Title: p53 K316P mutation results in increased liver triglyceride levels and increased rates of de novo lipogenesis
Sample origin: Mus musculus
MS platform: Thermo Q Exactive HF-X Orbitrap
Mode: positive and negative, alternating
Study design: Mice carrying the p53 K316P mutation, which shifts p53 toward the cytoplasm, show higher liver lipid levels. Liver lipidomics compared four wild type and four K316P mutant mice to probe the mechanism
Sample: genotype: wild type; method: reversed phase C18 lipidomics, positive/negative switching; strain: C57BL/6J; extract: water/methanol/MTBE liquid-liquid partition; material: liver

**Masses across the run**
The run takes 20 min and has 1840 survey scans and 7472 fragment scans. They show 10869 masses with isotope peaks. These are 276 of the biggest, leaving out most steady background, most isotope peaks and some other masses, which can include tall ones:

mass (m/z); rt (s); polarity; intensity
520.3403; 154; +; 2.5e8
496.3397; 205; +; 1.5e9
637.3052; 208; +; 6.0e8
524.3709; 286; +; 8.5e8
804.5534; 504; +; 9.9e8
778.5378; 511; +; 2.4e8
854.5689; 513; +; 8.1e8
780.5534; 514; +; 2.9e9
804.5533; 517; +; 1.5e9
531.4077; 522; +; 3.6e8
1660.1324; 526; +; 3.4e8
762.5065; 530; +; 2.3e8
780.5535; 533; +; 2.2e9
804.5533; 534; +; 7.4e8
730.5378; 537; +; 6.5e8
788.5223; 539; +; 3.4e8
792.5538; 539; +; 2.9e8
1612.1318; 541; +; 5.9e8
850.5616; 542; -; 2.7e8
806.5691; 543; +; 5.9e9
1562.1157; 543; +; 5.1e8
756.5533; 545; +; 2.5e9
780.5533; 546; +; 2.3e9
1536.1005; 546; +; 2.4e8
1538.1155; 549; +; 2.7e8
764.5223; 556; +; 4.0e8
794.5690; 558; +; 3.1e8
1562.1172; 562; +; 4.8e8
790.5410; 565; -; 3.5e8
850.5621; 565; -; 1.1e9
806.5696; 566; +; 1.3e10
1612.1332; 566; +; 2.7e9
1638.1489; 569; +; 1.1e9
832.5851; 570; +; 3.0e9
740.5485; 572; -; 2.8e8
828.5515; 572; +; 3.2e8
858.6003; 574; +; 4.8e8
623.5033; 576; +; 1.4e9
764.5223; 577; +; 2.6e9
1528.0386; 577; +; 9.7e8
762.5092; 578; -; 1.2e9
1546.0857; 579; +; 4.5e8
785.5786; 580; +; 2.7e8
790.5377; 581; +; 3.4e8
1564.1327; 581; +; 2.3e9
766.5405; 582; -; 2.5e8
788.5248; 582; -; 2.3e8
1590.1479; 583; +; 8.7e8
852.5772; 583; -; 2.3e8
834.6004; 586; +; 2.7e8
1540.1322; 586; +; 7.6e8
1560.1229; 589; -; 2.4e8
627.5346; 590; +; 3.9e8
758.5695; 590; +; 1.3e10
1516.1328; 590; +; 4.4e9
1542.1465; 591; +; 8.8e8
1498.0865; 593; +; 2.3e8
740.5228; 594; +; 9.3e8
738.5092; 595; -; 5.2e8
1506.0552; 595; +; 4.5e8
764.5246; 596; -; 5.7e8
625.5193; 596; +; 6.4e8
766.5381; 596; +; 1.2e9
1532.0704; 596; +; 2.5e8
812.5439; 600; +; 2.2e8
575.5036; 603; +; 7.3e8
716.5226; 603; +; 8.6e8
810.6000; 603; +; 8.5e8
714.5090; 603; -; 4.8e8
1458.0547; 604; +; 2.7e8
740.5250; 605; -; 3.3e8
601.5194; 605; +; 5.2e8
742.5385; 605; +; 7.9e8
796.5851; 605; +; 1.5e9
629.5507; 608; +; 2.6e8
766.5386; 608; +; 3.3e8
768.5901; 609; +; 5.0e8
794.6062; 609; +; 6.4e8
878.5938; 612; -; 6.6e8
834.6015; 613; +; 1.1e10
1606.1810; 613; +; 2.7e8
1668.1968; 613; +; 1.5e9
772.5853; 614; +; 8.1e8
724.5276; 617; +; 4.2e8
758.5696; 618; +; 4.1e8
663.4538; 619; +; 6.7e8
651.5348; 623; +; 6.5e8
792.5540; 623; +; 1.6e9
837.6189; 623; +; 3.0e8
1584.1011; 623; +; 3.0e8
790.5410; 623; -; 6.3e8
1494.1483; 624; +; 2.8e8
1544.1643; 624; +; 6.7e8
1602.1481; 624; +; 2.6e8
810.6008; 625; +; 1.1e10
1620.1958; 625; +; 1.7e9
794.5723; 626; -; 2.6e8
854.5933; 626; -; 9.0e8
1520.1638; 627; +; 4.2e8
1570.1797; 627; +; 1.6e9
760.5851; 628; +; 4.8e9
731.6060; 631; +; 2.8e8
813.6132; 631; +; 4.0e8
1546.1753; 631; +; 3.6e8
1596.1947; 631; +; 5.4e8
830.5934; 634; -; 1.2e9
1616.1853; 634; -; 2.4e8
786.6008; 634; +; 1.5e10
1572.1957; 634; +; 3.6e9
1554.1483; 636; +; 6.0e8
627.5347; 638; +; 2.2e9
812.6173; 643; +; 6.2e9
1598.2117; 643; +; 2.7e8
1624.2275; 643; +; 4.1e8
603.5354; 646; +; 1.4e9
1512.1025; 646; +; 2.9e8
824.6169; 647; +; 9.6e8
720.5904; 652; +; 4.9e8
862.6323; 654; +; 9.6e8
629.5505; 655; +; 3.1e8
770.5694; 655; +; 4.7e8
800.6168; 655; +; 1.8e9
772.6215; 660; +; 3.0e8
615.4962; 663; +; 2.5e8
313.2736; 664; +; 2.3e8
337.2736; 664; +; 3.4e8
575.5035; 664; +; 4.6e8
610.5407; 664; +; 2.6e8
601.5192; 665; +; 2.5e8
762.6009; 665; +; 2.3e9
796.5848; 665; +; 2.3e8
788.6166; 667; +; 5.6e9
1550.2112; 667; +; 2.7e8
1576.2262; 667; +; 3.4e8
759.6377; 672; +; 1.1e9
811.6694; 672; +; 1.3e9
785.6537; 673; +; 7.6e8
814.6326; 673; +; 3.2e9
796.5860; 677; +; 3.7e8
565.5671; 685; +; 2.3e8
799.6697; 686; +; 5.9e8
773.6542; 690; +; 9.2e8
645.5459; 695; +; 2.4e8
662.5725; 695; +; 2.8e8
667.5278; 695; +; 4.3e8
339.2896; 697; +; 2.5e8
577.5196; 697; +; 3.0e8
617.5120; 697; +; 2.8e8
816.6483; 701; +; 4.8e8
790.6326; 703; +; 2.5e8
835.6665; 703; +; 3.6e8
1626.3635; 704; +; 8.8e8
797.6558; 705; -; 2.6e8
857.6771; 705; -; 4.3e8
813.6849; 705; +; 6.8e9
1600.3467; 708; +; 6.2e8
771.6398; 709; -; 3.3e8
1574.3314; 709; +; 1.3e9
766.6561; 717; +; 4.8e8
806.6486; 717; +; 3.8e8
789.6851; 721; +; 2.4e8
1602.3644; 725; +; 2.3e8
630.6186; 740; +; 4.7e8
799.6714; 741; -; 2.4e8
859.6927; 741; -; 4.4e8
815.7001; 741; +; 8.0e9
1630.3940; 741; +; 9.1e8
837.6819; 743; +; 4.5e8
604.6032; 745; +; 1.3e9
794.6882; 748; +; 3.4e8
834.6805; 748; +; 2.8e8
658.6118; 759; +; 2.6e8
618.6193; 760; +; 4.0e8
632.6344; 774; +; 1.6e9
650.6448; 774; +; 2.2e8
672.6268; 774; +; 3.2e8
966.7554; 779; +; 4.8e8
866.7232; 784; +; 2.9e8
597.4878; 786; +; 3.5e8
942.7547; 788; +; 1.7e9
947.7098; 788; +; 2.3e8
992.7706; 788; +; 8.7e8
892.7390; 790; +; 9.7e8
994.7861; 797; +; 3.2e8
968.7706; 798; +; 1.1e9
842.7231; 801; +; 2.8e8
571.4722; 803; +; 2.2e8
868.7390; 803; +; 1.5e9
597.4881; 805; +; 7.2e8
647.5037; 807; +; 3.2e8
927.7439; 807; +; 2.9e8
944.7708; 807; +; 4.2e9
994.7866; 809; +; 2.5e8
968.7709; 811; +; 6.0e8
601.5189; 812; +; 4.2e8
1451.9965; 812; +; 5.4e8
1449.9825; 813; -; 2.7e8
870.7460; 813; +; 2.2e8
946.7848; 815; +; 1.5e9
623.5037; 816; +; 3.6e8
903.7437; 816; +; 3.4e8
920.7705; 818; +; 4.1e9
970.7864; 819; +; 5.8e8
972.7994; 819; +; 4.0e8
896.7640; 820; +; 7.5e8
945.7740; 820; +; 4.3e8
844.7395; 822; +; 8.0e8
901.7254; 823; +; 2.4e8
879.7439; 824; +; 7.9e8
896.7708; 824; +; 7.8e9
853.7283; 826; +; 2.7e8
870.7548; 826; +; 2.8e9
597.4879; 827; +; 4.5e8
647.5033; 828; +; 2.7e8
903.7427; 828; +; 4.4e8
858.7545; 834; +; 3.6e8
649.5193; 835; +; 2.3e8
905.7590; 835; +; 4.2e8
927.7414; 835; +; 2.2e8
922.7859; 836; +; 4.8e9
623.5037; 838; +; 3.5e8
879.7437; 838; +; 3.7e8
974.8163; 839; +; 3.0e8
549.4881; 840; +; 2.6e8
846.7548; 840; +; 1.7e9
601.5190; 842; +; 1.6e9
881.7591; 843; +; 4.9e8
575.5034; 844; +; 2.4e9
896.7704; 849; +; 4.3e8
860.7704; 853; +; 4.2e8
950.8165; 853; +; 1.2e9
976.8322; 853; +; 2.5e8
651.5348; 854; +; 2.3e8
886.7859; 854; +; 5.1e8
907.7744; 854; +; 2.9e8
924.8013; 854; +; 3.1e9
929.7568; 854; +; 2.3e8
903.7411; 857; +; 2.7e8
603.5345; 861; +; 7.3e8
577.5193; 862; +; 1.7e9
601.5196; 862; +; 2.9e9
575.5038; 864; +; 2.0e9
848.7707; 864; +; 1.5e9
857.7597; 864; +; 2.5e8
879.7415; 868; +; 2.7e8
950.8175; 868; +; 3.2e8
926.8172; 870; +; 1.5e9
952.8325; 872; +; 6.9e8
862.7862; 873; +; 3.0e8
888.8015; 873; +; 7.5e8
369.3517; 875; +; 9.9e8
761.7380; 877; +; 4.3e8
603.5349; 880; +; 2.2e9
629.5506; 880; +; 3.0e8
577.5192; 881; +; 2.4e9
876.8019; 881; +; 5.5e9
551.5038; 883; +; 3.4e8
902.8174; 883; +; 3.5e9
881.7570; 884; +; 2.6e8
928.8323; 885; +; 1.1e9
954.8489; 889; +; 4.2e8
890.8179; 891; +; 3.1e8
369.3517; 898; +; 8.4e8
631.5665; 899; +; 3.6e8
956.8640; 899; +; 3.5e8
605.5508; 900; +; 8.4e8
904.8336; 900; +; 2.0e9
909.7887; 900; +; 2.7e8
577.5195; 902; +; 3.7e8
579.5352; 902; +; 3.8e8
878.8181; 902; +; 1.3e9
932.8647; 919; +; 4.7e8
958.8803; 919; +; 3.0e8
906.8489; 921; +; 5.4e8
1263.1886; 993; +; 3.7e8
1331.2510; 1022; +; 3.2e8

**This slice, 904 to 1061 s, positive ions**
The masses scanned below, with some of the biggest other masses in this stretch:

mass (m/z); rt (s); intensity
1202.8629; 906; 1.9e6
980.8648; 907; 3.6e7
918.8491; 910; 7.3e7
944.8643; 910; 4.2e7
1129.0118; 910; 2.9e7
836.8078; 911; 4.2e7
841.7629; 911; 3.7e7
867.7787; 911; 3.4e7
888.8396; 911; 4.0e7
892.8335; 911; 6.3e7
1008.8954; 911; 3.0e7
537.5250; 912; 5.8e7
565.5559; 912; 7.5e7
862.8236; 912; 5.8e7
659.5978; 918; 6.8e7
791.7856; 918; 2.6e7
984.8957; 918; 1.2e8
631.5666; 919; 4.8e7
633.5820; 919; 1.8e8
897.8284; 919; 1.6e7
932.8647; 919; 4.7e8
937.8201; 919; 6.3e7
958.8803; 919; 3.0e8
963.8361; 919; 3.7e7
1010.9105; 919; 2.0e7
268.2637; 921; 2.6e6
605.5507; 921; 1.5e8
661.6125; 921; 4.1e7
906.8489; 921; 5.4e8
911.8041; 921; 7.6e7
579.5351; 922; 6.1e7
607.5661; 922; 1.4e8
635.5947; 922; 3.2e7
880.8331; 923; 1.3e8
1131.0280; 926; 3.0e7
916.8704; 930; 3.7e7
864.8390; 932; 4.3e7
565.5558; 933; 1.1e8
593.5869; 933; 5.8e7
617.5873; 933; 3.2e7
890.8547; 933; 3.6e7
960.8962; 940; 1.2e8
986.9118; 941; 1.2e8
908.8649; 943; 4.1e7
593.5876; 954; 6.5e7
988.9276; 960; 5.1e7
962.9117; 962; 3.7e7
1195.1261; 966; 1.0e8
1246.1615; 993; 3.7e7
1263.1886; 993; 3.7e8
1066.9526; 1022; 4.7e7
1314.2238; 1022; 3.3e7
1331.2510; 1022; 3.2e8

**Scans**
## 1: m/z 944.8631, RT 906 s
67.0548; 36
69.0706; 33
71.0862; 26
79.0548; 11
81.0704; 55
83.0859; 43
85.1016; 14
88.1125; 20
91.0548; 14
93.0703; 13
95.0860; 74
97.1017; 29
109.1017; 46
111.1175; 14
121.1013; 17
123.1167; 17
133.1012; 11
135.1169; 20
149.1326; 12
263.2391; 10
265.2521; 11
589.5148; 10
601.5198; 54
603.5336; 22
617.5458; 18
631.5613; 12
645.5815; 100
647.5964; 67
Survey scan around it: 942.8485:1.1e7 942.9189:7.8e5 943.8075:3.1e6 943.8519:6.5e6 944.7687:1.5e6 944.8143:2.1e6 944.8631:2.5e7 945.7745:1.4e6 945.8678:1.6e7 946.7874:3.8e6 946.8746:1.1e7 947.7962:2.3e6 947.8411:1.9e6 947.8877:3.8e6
The ion is C60H114NO6+.
Peaks:
- 67.0548 = C5H7+
- 69.0706 = C5H9+
- 71.0862 = C5H11+
- 79.0548 = C6H7+
- 81.0704 = C6H9+
- 83.0859 = C6H11+
- 85.1016 = C6H13+
- 91.0548 = C7H7+
- 93.0703 = C7H9+
- 95.0860 = C7H11+
- 97.1017 = C7H13+
- 109.1017 = C8H13+
- 111.1175 = C8H15+
- 121.1013 = C9H13+
- 123.1167 = C9H15+
- 133.1012 = C10H13+
- 135.1169 = C10H15+
- 149.1326 = C11H17+
- 601.5198 = C39H69O4+
- 645.5815 = C42H77O4+

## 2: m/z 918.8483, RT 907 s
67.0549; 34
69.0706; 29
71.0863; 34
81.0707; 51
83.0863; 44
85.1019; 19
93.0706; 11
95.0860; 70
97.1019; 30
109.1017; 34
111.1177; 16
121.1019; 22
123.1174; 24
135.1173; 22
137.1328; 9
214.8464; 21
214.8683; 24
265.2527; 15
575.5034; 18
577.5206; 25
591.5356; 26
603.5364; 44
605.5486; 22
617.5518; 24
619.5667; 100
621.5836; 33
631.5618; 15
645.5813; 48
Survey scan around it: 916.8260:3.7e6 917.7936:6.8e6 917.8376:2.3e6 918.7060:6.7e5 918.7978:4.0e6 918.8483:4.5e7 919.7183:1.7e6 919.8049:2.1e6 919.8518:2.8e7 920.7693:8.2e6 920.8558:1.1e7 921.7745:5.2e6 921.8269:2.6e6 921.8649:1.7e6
Lipid: TG 55:2 (C58H108O6, [M+NH4]+).
Peaks:
- 67.0549 = C5H7+
- 69.0706 = C5H9+
- 71.0863 = C5H11+
- 81.0707 = C6H9+
- 83.0863 = C6H11+
- 85.1019 = C6H13+
- 93.0706 = C7H9+
- 95.0860 = C7H11+
- 97.1019 = C7H13+
- 109.1017 = C8H13+
- 111.1177 = C8H15+
- 121.1019 = C9H13+
- 123.1174 = C9H15+
- 135.1173 = C10H15+
- 137.1328 = C10H17+
- 265.2527 = C18H33O+
- 575.5034 = C37H67O4+
- 577.5206 = C37H69O4+
- 591.5356 = C38H71O4+
- 603.5364 = C39H71O4+
- 617.5518 = C40H73O4+
- 619.5667 = C40H75O4+
- 621.5836 = C40H77O4+

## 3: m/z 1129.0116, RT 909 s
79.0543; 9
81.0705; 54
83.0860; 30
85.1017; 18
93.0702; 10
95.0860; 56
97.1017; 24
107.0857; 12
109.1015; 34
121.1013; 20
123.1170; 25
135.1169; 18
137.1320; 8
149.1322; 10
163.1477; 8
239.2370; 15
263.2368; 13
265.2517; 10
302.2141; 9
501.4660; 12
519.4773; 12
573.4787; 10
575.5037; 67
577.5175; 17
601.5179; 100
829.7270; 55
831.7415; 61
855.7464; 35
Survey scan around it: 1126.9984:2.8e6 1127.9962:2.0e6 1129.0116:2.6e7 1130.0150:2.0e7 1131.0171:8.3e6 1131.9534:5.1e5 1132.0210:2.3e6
By mass alone: 135.1169 C10H15+, 123.1170 C9H15+, 121.1013 C9H13+, 109.1015 C8H13+, 107.0857 C8H11+, 97.1017 C7H13+, 95.0860 C7H11+, 93.0702 C7H9+, 85.1017 C6H13+, 83.0860 C6H11+, 81.0705 C6H9+, 79.0543 C6H7+.

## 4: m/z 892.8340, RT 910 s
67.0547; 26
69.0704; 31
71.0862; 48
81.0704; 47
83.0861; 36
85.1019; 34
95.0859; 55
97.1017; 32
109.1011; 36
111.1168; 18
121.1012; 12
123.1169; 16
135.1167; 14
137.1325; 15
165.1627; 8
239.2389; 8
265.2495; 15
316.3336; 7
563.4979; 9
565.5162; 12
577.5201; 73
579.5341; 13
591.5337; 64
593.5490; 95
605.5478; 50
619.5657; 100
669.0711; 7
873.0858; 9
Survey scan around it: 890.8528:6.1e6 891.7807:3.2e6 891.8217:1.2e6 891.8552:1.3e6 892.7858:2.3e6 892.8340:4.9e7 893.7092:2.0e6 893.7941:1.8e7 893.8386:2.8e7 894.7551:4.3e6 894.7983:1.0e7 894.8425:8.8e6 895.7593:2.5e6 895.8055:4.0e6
triacylglycerol; TG 53:1; C56H106O6; [M+NH4]+. Only the total of carbons and double bonds is known.
Peaks:
- 67.0547 = C5H7+
- 69.0704 = C5H9+
- 71.0862 = C5H11+
- 81.0704 = C6H9+
- 83.0861 = C6H11+
- 85.1019 = C6H13+
- 95.0859 = C7H11+
- 97.1017 = C7H13+
- 109.1011 = C8H13+
- 111.1168 = C8H15+
- 121.1012 = C9H13+
- 123.1169 = C9H15+
- 135.1167 = C10H15+
- 137.1325 = C10H17+
- 577.5201 = C37H69O4+

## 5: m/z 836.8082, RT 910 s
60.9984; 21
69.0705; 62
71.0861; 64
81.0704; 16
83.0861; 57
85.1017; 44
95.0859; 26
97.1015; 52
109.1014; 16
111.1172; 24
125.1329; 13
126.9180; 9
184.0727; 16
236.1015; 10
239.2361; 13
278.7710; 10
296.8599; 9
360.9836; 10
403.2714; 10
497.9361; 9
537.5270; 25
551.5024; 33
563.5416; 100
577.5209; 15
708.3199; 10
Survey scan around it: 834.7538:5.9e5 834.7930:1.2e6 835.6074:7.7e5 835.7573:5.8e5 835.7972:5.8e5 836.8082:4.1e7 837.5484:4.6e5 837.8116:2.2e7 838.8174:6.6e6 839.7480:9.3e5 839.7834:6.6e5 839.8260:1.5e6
Ion C53H106NO5+, likely [M+NH4]+ of C53H102O5; structure open.
Peaks:
- 69.0705 = C5H9+
- 71.0861 = C5H11+
- 81.0704 = C6H9+
- 83.0861 = C6H11+
- 85.1017 = C6H13+
- 95.0859 = C7H11+
- 97.1015 = C7H13+
- 109.1014 = C8H13+
- 111.1172 = C8H15+
- 125.1329 = C9H17+
- 537.5270 = C35H69O3+
- 563.5416 = C37H71O3+

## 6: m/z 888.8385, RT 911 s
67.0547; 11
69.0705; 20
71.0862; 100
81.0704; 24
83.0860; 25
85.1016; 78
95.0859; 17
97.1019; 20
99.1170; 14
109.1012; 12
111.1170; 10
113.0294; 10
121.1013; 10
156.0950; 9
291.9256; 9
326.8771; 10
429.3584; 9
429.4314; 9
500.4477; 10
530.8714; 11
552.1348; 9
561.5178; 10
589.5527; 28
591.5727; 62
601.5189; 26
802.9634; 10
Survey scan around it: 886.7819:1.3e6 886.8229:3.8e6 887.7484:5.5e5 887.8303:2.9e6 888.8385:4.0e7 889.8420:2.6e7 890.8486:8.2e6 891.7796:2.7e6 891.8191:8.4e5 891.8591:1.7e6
Ion formula probably C57H110NO5+.
Peaks:
- 67.0547 = C5H7+
- 69.0705 = C5H9+
- 71.0862 = C5H11+
- 81.0704 = C6H9+
- 83.0860 = C6H11+
- 85.1016 = C6H13+
- 95.0859 = C7H11+
- 97.1019 = C7H13+
- 99.1170 = C7H15+
- 109.1012 = C8H13+
- 111.1170 = C8H15+
- 121.1013 = C9H13+
- 429.3584 = C25H49O5+
- 429.4314 = C27H57O3+
- 591.5727 = C39H75O3+

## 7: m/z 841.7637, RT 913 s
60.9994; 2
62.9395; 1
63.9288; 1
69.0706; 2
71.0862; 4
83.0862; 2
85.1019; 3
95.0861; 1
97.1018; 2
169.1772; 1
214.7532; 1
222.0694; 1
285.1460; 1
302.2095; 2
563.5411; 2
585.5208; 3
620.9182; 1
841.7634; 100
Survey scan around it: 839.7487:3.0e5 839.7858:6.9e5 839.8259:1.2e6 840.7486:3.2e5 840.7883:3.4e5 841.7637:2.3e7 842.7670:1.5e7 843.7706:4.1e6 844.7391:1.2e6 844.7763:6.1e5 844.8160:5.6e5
Comes out with scan 5, and the two masses fit one molecule, C53H102O5, as [M+NH4]+ there and [M+Na]+ here. That would make the ion C53H102NaO5+.
Peaks:
- 69.0706 = C5H9+
- 71.0862 = C5H11+
- 83.0862 = C6H11+
- 85.1019 = C6H13+
- 95.0861 = C7H11+
- 97.1018 = C7H13+
- 841.7634 = C53H102NaO5+ (precursor)

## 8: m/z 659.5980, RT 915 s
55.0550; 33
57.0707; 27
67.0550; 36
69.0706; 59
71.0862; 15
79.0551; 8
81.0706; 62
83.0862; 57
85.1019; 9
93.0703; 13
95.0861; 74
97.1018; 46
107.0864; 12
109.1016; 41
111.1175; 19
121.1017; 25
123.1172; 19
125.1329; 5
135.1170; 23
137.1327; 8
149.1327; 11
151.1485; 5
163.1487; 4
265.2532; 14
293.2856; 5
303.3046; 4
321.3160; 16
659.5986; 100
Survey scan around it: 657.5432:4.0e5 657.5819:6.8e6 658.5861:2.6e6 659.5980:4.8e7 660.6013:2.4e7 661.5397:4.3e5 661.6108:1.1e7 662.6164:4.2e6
The ion is C43H79O4+.
Peaks:
- 55.0550 = C4H7+
- 57.0707 = C4H9+
- 67.0550 = C5H7+
- 69.0706 = C5H9+
- 71.0862 = C5H11+
- 79.0551 = C6H7+
- 81.0706 = C6H9+
- 83.0862 = C6H11+
- 85.1019 = C6H13+
- 93.0703 = C7H9+
- 95.0861 = C7H11+
- 97.1018 = C7H13+
- 107.0864 = C8H11+
- 109.1016 = C8H13+
- 111.1175 = C8H15+
- 121.1017 = C9H13+
- 123.1172 = C9H15+
- 125.1329 = C9H17+
- 135.1170 = C10H15+
- 137.1327 = C10H17+
- 149.1327 = C11H17+
- 151.1485 = C11H19+
- 163.1487 = C12H19+
- 265.2532 = C18H33O+
- 293.2856 = C20H37O+
- 303.3046 = C22H39+
- 321.3160 = C22H41O+
- 659.5986 = C43H79O4+ (precursor)

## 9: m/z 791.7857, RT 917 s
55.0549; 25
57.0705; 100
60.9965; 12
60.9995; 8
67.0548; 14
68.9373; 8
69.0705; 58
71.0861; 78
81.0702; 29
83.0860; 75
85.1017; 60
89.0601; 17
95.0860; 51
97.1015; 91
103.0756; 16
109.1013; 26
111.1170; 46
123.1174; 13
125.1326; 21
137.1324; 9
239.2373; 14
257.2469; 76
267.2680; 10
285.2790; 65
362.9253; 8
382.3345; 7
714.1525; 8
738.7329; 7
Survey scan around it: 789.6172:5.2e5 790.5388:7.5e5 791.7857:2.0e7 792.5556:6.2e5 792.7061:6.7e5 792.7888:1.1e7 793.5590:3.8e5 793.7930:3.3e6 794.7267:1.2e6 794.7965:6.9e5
Ion formula probably C52H103O4+.
Peaks:
- 55.0549 = C4H7+
- 57.0705 = C4H9+
- 67.0548 = C5H7+
- 69.0705 = C5H9+
- 71.0861 = C5H11+
- 81.0702 = C6H9+
- 83.0860 = C6H11+
- 85.1017 = C6H13+
- 95.0860 = C7H11+
- 97.1015 = C7H13+
- 103.0756 = C5H11O2+
- 109.1013 = C8H13+
- 111.1170 = C8H15+
- 123.1174 = C9H15+
- 125.1326 = C9H17+
- 137.1324 = C10H17+
- 239.2373 = C16H31O+
- 285.2790 = C18H37O2+

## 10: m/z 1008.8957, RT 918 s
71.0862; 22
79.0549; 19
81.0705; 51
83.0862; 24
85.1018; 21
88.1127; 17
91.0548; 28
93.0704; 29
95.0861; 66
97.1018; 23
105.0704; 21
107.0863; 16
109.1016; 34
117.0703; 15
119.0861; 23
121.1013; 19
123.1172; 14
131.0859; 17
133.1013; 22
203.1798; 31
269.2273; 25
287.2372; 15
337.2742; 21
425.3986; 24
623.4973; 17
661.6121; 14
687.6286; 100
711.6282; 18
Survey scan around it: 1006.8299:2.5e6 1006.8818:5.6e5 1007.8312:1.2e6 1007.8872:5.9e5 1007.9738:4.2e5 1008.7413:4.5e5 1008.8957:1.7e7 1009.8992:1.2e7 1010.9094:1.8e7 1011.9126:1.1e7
The ion is C65H118NO6+.
Peaks:
- 71.0862 = C5H11+
- 79.0549 = C6H7+
- 81.0705 = C6H9+
- 83.0862 = C6H11+
- 85.1018 = C6H13+
- 91.0548 = C7H7+
- 93.0704 = C7H9+
- 95.0861 = C7H11+
- 97.1018 = C7H13+
- 105.0704 = C8H9+
- 107.0863 = C8H11+
- 109.1016 = C8H13+
- 117.0703 = C9H9+
- 119.0861 = C9H11+
- 121.1013 = C9H13+
- 123.1172 = C9H15+
- 131.0859 = C10H11+
- 133.1013 = C10H13+
- 203.1798 = C15H23+
- 269.2273 = C20H29+
- 287.2372 = C20H31O+
- 337.2742 = C21H37O3+
- 687.6286 = C45H83O4+

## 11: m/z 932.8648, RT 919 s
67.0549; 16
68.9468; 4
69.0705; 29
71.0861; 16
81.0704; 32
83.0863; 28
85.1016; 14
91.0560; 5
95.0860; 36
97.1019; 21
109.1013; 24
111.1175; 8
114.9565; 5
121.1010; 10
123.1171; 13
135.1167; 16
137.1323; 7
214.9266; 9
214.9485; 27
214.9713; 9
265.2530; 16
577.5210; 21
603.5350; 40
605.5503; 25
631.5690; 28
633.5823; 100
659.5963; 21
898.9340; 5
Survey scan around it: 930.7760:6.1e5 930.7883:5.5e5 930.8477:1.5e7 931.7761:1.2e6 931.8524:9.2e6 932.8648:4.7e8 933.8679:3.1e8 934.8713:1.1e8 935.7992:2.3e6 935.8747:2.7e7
[M+NH4]+ of TG 56:2, C59H110O6 (rule-based lipid annotation).
Peaks:
- 67.0549 = C5H7+
- 69.0705 = C5H9+
- 71.0861 = C5H11+
- 81.0704 = C6H9+
- 83.0863 = C6H11+
- 85.1016 = C6H13+
- 95.0860 = C7H11+
- 97.1019 = C7H13+
- 109.1013 = C8H13+
- 111.1175 = C8H15+
- 121.1010 = C9H13+
- 123.1171 = C9H15+
- 135.1167 = C10H15+
- 137.1323 = C10H17+
- 265.2530 = C18H33O+
- 577.5210 = C37H69O4+
- 603.5350 = C39H71O4+
- 605.5503 = C39H73O4+
- 631.5690 = C41H75O4+
- 633.5823 = C41H77O4+

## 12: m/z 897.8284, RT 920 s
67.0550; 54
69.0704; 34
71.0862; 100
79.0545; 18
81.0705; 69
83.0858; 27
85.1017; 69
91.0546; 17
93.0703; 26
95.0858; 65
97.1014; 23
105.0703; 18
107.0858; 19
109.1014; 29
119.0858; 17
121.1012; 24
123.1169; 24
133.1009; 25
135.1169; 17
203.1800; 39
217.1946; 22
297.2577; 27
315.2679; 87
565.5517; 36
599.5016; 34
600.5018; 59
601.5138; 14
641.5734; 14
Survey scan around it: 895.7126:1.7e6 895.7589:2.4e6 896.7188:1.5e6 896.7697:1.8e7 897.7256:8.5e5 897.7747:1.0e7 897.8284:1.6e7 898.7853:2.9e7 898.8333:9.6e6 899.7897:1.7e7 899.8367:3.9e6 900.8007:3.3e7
Ion formula probably C59H109O5+. This ion alone may not settle the call.
Peaks:
- 67.0550 = C5H7+
- 69.0704 = C5H9+
- 71.0862 = C5H11+
- 79.0545 = C6H7+
- 81.0705 = C6H9+
- 83.0858 = C6H11+
- 85.1017 = C6H13+
- 91.0546 = C7H7+
- 93.0703 = C7H9+
- 95.0858 = C7H11+
- 97.1014 = C7H13+
- 105.0703 = C8H9+
- 107.0858 = C8H11+
- 109.1014 = C8H13+
- 119.0858 = C9H11+
- 121.1012 = C9H13+
- 123.1169 = C9H15+
- 133.1009 = C10H13+
- 135.1169 = C10H15+
- 203.1800 = C15H23+
- 297.2577 = C22H33+

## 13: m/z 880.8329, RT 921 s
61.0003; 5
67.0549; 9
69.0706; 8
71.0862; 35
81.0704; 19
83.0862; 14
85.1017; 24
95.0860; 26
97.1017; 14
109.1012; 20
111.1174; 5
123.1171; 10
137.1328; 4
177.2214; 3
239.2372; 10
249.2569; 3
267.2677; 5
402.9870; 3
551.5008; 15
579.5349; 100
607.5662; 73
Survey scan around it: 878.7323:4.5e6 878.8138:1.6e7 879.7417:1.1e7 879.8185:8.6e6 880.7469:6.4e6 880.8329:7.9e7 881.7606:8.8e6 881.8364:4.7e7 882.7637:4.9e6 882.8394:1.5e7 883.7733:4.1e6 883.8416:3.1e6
Lipid: TG 52:0 (C55H106O6, [M+NH4]+).
Peaks:
- 67.0549 = C5H7+
- 69.0706 = C5H9+
- 71.0862 = C5H11+
- 81.0704 = C6H9+
- 83.0862 = C6H11+
- 85.1017 = C6H13+
- 95.0860 = C7H11+
- 97.1017 = C7H13+
- 109.1012 = C8H13+
- 111.1174 = C8H15+
- 123.1171 = C9H15+
- 239.2372 = C16H31O+
- 579.5349 = C37H71O4+
- 607.5662 = C39H75O4+

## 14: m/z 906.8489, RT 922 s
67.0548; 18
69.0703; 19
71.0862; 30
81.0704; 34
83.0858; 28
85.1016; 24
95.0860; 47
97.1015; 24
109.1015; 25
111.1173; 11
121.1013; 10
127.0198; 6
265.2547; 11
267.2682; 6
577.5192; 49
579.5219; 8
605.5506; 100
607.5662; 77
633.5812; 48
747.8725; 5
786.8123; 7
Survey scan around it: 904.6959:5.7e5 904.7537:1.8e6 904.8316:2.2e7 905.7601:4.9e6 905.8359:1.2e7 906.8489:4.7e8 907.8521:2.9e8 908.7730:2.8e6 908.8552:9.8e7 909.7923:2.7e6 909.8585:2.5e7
Level 3: TG 54:1 | C57H108O6 | [M+NH4]+.
Peaks:
- 67.0548 = C5H7+
- 69.0703 = C5H9+
- 71.0862 = C5H11+
- 81.0704 = C6H9+
- 83.0858 = C6H11+
- 85.1016 = C6H13+
- 95.0860 = C7H11+
- 97.1015 = C7H13+
- 109.1015 = C8H13+
- 111.1173 = C8H15+
- 121.1013 = C9H13+
- 267.2682 = C18H35O+
- 577.5192 = C37H69O4+
- 605.5506 = C39H73O4+
- 607.5662 = C39H75O4+

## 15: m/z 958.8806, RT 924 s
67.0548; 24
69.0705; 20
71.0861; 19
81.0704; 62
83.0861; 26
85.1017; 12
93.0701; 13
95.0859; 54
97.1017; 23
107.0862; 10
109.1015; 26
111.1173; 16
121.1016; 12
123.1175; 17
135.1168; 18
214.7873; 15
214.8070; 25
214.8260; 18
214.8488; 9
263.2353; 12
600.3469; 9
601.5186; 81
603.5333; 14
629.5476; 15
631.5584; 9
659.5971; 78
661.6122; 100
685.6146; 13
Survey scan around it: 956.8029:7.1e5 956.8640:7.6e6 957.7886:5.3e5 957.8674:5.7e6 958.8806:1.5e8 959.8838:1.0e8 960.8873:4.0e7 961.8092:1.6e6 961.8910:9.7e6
[M+NH4]+ of TG 58:3, C61H112O6 (rule-based lipid annotation). Sum composition; the individual chains are not resolved.
Peaks:
- 67.0548 = C5H7+
- 69.0705 = C5H9+
- 71.0861 = C5H11+
- 81.0704 = C6H9+
- 83.0861 = C6H11+
- 85.1017 = C6H13+
- 93.0701 = C7H9+
- 95.0859 = C7H11+
- 97.1017 = C7H13+
- 107.0862 = C8H11+
- 109.1015 = C8H13+
- 111.1173 = C8H15+
- 121.1016 = C9H13+
- 123.1175 = C9H15+
- 135.1168 = C10H15+
- 685.6146 = C45H81O4+

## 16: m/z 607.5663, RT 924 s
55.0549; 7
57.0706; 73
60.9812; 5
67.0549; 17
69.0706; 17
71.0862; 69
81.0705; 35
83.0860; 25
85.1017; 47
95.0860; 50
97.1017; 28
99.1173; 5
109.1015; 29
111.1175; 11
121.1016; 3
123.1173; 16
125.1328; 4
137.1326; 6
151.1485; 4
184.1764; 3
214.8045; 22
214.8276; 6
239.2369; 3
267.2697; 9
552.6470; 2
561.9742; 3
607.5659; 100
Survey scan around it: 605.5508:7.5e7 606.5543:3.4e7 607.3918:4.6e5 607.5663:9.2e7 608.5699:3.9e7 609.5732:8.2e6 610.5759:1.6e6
Elutes with scan 13, whose fragments include this mass, so it may be a piece broken off in the ion source. Going by this scan only: The ion is C39H75O4+.
Peaks:
- 55.0549 = C4H7+
- 57.0706 = C4H9+
- 67.0549 = C5H7+
- 69.0706 = C5H9+
- 71.0862 = C5H11+
- 81.0705 = C6H9+
- 83.0860 = C6H11+
- 85.1017 = C6H13+
- 95.0860 = C7H11+
- 97.1017 = C7H13+
- 99.1173 = C7H15+
- 109.1015 = C8H13+
- 111.1175 = C8H15+
- 121.1016 = C9H13+
- 123.1173 = C9H15+
- 125.1328 = C9H17+
- 137.1326 = C10H17+
- 151.1485 = C11H19+
- 239.2369 = C16H31O+
- 267.2697 = C18H35O+
- 607.5659 = C39H75O4+ (precursor)

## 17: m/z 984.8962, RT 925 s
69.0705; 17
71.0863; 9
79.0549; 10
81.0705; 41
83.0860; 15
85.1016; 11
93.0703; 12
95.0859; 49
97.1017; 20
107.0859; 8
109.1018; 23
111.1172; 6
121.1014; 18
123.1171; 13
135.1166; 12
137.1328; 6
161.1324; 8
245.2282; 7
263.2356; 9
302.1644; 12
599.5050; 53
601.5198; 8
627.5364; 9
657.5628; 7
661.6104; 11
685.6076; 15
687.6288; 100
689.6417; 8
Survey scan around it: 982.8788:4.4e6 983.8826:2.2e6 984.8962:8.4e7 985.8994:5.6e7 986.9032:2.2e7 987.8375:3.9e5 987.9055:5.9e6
Level 3: TG 60:4 | C63H114O6 | [M+NH4]+.
Peaks:
- 69.0705 = C5H9+
- 71.0863 = C5H11+
- 79.0549 = C6H7+
- 81.0705 = C6H9+
- 83.0860 = C6H11+
- 85.1016 = C6H13+
- 93.0703 = C7H9+
- 95.0859 = C7H11+
- 97.1017 = C7H13+
- 107.0859 = C8H11+
- 109.1018 = C8H13+
- 111.1172 = C8H15+
- 121.1014 = C9H13+
- 123.1171 = C9H15+
- 135.1166 = C10H15+
- 137.1328 = C10H17+
- 161.1324 = C12H17+
- 245.2282 = C18H29+
- 599.5050 = C39H67O4+
- 601.5198 = C39H69O4+
- 627.5364 = C41H71O4+
- 687.6288 = C45H83O4+

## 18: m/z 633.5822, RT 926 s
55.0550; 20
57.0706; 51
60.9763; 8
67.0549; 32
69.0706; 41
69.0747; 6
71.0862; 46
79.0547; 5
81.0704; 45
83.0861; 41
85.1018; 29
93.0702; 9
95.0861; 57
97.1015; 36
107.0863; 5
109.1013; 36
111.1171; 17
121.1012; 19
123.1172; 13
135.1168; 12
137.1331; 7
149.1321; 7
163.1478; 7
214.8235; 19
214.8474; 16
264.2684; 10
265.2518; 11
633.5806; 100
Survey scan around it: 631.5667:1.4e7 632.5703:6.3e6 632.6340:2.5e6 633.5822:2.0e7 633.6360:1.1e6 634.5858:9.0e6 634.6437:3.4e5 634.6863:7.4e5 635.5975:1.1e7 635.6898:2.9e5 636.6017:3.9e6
Comes out with scan 11, which has this ion among its fragments, so it may be a piece broken off in the ion source. From this scan alone: Ion formula probably C41H77O4+.
Peaks:
- 55.0550 = C4H7+
- 57.0706 = C4H9+
- 67.0549 = C5H7+
- 69.0706 = C5H9+
- 71.0862 = C5H11+
- 79.0547 = C6H7+
- 81.0704 = C6H9+
- 83.0861 = C6H11+
- 85.1018 = C6H13+
- 93.0702 = C7H9+
- 95.0861 = C7H11+
- 97.1015 = C7H13+
- 107.0863 = C8H11+
- 109.1013 = C8H13+
- 111.1171 = C8H15+
- 121.1012 = C9H13+
- 123.1172 = C9H15+
- 135.1168 = C10H15+
- 137.1331 = C10H17+
- 149.1321 = C11H17+
- 163.1478 = C12H19+
- 633.5806 = C41H77O4+ (precursor)

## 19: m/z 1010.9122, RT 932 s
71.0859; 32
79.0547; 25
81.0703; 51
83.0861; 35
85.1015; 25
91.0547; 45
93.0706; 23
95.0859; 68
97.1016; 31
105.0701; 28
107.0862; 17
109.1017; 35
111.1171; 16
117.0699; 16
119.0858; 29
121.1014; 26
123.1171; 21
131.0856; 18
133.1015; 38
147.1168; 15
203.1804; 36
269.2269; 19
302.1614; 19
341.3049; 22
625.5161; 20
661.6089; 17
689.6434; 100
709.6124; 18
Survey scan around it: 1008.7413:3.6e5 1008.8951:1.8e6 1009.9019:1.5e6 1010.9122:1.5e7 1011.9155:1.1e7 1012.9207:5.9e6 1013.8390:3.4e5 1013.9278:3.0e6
[M+NH4]+ of TG 62:5, C65H116O6 (rule-based lipid annotation). Sum composition; the individual chains are not resolved.
Peaks:
- 71.0859 = C5H11+
- 79.0547 = C6H7+
- 81.0703 = C6H9+
- 83.0861 = C6H11+
- 85.1015 = C6H13+
- 91.0547 = C7H7+
- 93.0706 = C7H9+
- 95.0859 = C7H11+
- 97.1016 = C7H13+
- 105.0701 = C8H9+
- 107.0862 = C8H11+
- 109.1017 = C8H13+
- 111.1171 = C8H15+
- 117.0699 = C9H9+
- 119.0858 = C9H11+
- 121.1014 = C9H13+
- 123.1171 = C9H15+
- 131.0856 = C10H11+
- 133.1015 = C10H13+
- 147.1168 = C11H15+
- 203.1804 = C15H23+
- 269.2269 = C20H29+
- 302.1614 = C14H24NO6+

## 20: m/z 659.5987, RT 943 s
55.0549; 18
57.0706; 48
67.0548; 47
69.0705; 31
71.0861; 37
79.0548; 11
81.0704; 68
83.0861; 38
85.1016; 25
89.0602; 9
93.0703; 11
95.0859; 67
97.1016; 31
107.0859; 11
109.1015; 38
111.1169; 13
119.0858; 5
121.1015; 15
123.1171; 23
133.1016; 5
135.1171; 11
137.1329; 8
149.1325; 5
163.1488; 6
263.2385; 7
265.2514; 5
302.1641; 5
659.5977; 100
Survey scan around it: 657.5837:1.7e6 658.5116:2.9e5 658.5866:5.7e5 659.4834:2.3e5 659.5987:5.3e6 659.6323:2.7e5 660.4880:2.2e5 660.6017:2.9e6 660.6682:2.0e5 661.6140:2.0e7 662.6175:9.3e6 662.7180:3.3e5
Ion C43H79O4+, likely [M+H-H2O]+ of C43H80O5; structure open. Class: Glycerolipids.
Peaks:
- 55.0549 = C4H7+
- 57.0706 = C4H9+
- 67.0548 = C5H7+
- 69.0705 = C5H9+
- 71.0861 = C5H11+
- 79.0548 = C6H7+
- 81.0704 = C6H9+
- 83.0861 = C6H11+
- 85.1016 = C6H13+
- 93.0703 = C7H9+
- 95.0859 = C7H11+
- 97.1016 = C7H13+
- 107.0859 = C8H11+
- 109.1015 = C8H13+
- 111.1169 = C8H15+
- 119.0858 = C9H11+
- 121.1015 = C9H13+
- 123.1171 = C9H15+
- 133.1016 = C10H13+
- 135.1171 = C10H15+
- 137.1329 = C10H17+
- 149.1325 = C11H17+
- 163.1488 = C12H19+
- 263.2385 = C18H31O+
- 659.5977 = C43H79O4+ (precursor)

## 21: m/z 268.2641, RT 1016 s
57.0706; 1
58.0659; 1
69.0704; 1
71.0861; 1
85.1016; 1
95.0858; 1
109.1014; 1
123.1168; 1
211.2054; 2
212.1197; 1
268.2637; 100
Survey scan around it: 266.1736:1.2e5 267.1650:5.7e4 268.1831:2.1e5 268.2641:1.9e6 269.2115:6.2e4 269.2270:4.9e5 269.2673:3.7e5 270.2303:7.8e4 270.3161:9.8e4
The ion is C17H34NO+.
Peaks:
- 57.0706 = C4H9+
- 58.0659 = C3H8N+
- 69.0704 = C5H9+
- 71.0861 = C5H11+
- 85.1016 = C6H13+
- 95.0858 = C7H11+
- 109.1014 = C8H13+
- 123.1168 = C9H15+
- 268.2637 = C17H34NO+ (precursor)

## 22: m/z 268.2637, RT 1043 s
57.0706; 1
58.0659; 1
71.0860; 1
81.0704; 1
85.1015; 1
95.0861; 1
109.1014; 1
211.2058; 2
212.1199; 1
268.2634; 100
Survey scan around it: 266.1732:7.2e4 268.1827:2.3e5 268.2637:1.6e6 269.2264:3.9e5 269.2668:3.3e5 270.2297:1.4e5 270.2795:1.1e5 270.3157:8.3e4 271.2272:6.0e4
The ion is C17H34NO+.
Peaks:
- 57.0706 = C4H9+
- 58.0659 = C3H8N+
- 71.0860 = C5H11+
- 81.0704 = C6H9+
- 85.1015 = C6H13+
- 95.0861 = C7H11+
- 109.1014 = C8H13+
- 211.2058 = C14H27O+ (loss of C3H7N)
- 268.2634 = C17H34NO+ (precursor)

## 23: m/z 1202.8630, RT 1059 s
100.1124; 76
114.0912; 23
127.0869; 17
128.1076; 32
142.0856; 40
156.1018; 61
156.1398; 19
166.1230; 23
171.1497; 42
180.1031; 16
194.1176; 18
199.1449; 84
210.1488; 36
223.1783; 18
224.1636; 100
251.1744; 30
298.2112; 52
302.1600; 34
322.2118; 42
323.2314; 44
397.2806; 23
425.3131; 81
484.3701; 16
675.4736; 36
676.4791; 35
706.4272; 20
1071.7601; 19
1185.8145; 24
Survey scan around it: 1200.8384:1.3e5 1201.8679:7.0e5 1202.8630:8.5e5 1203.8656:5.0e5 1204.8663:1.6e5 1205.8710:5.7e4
By mass alone: 171.1497 C9H19N2O+, 166.1230 C10H16NO+, 128.1076 C7H14NO+, 127.0869 C6H11N2O+, 100.1124 C6H14N+.

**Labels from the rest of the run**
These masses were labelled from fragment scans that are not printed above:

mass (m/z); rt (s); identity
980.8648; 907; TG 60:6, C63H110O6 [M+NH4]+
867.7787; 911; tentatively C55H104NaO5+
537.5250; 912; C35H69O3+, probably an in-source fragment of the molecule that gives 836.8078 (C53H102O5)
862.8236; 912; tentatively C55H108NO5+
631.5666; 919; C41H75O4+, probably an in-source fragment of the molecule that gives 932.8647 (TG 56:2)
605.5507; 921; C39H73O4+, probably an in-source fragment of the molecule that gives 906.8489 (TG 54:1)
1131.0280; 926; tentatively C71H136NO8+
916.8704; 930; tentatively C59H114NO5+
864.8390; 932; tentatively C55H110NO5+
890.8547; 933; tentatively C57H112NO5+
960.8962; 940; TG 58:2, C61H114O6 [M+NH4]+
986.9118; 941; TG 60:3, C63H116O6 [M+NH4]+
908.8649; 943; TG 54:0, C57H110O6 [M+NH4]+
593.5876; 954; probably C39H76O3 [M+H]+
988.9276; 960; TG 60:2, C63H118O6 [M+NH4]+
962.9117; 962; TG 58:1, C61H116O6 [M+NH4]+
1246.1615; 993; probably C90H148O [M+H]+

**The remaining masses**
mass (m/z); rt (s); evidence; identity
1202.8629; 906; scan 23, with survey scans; probably an isotope peak of 1201.8630
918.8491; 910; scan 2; TG 55:2, C58H108O6 [M+NH4]+
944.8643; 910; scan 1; C60H114NO6+
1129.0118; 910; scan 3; not assigned
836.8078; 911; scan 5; probably C53H102O5 [M+NH4]+
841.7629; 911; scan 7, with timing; probably [M+Na]+ of the molecule that gives 836.8078 (C53H102O5)
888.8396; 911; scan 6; tentatively C57H110NO5+
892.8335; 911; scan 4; TG 53:1, C56H106O6 [M+NH4]+
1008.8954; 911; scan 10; C65H118NO6+
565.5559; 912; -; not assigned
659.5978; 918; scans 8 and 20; probably C43H80O5 [M+H-H2O]+
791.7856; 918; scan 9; tentatively C52H103O4+
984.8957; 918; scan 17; TG 60:4, C63H114O6 [M+NH4]+
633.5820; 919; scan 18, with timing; C41H77O4+, probably an in-source fragment of the molecule that gives 932.8647 (TG 56:2)
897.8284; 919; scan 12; tentatively C59H109O5+
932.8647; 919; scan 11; TG 56:2, C59H110O6 [M+NH4]+
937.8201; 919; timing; probably [M+Na]+ of the molecule that gives 932.8647 (TG 56:2)
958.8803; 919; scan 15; TG 58:3, C61H112O6 [M+NH4]+
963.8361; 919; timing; probably [M+Na]+ of the molecule that gives 958.8803 (TG 58:3)
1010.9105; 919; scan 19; TG 62:5, C65H116O6 [M+NH4]+
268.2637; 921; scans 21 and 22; C17H34NO+
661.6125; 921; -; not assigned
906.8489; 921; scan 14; TG 54:1, C57H108O6 [M+NH4]+
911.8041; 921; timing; probably [M+Na]+ of the molecule that gives 906.8489 (TG 54:1)
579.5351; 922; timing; probably an in-source fragment of the molecule that gives 880.8331 (TG 52:0)
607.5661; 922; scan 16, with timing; C39H75O4+, probably an in-source fragment of the molecule that gives 906.8489 (TG 54:1)
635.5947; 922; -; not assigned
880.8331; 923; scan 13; TG 52:0, C55H106O6 [M+NH4]+
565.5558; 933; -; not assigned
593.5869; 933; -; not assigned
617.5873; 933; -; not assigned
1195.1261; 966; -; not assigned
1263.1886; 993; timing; probably [M+NH4]+ of the molecule that gives 1246.1615 (C90H148O)
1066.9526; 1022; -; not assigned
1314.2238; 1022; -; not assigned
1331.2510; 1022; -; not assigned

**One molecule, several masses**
- At 911 s, 3 masses probably come from one molecule, C53H102O5: 836.8078 [M+NH4]+, 841.7629 [M+Na]+ and 537.5250 fragment.
- At 919 s, 4 masses probably come from one molecule, TG 56:2 (C59H110O6): 932.8647 [M+NH4]+, 937.8201 [M+Na]+, 631.5666 fragment and 633.5820 fragment.
- At 919 s, 2 masses probably come from one molecule, TG 58:3 (C61H112O6): 958.8803 [M+NH4]+ and 963.8361 [M+Na]+.
- At 921 s, 4 masses probably come from one molecule, TG 54:1 (C57H108O6): 906.8489 [M+NH4]+, 911.8041 [M+Na]+, 605.5507 fragment and 607.5661 fragment.
- At 923 s, 2 masses probably come from one molecule, TG 52:0 (C55H106O6): 880.8331 [M+NH4]+ and 579.5351 fragment.
- At 993 s, 2 masses probably come from one molecule, C90H148O: 1246.1615 [M+H]+ and 1263.1886 [M+NH4]+.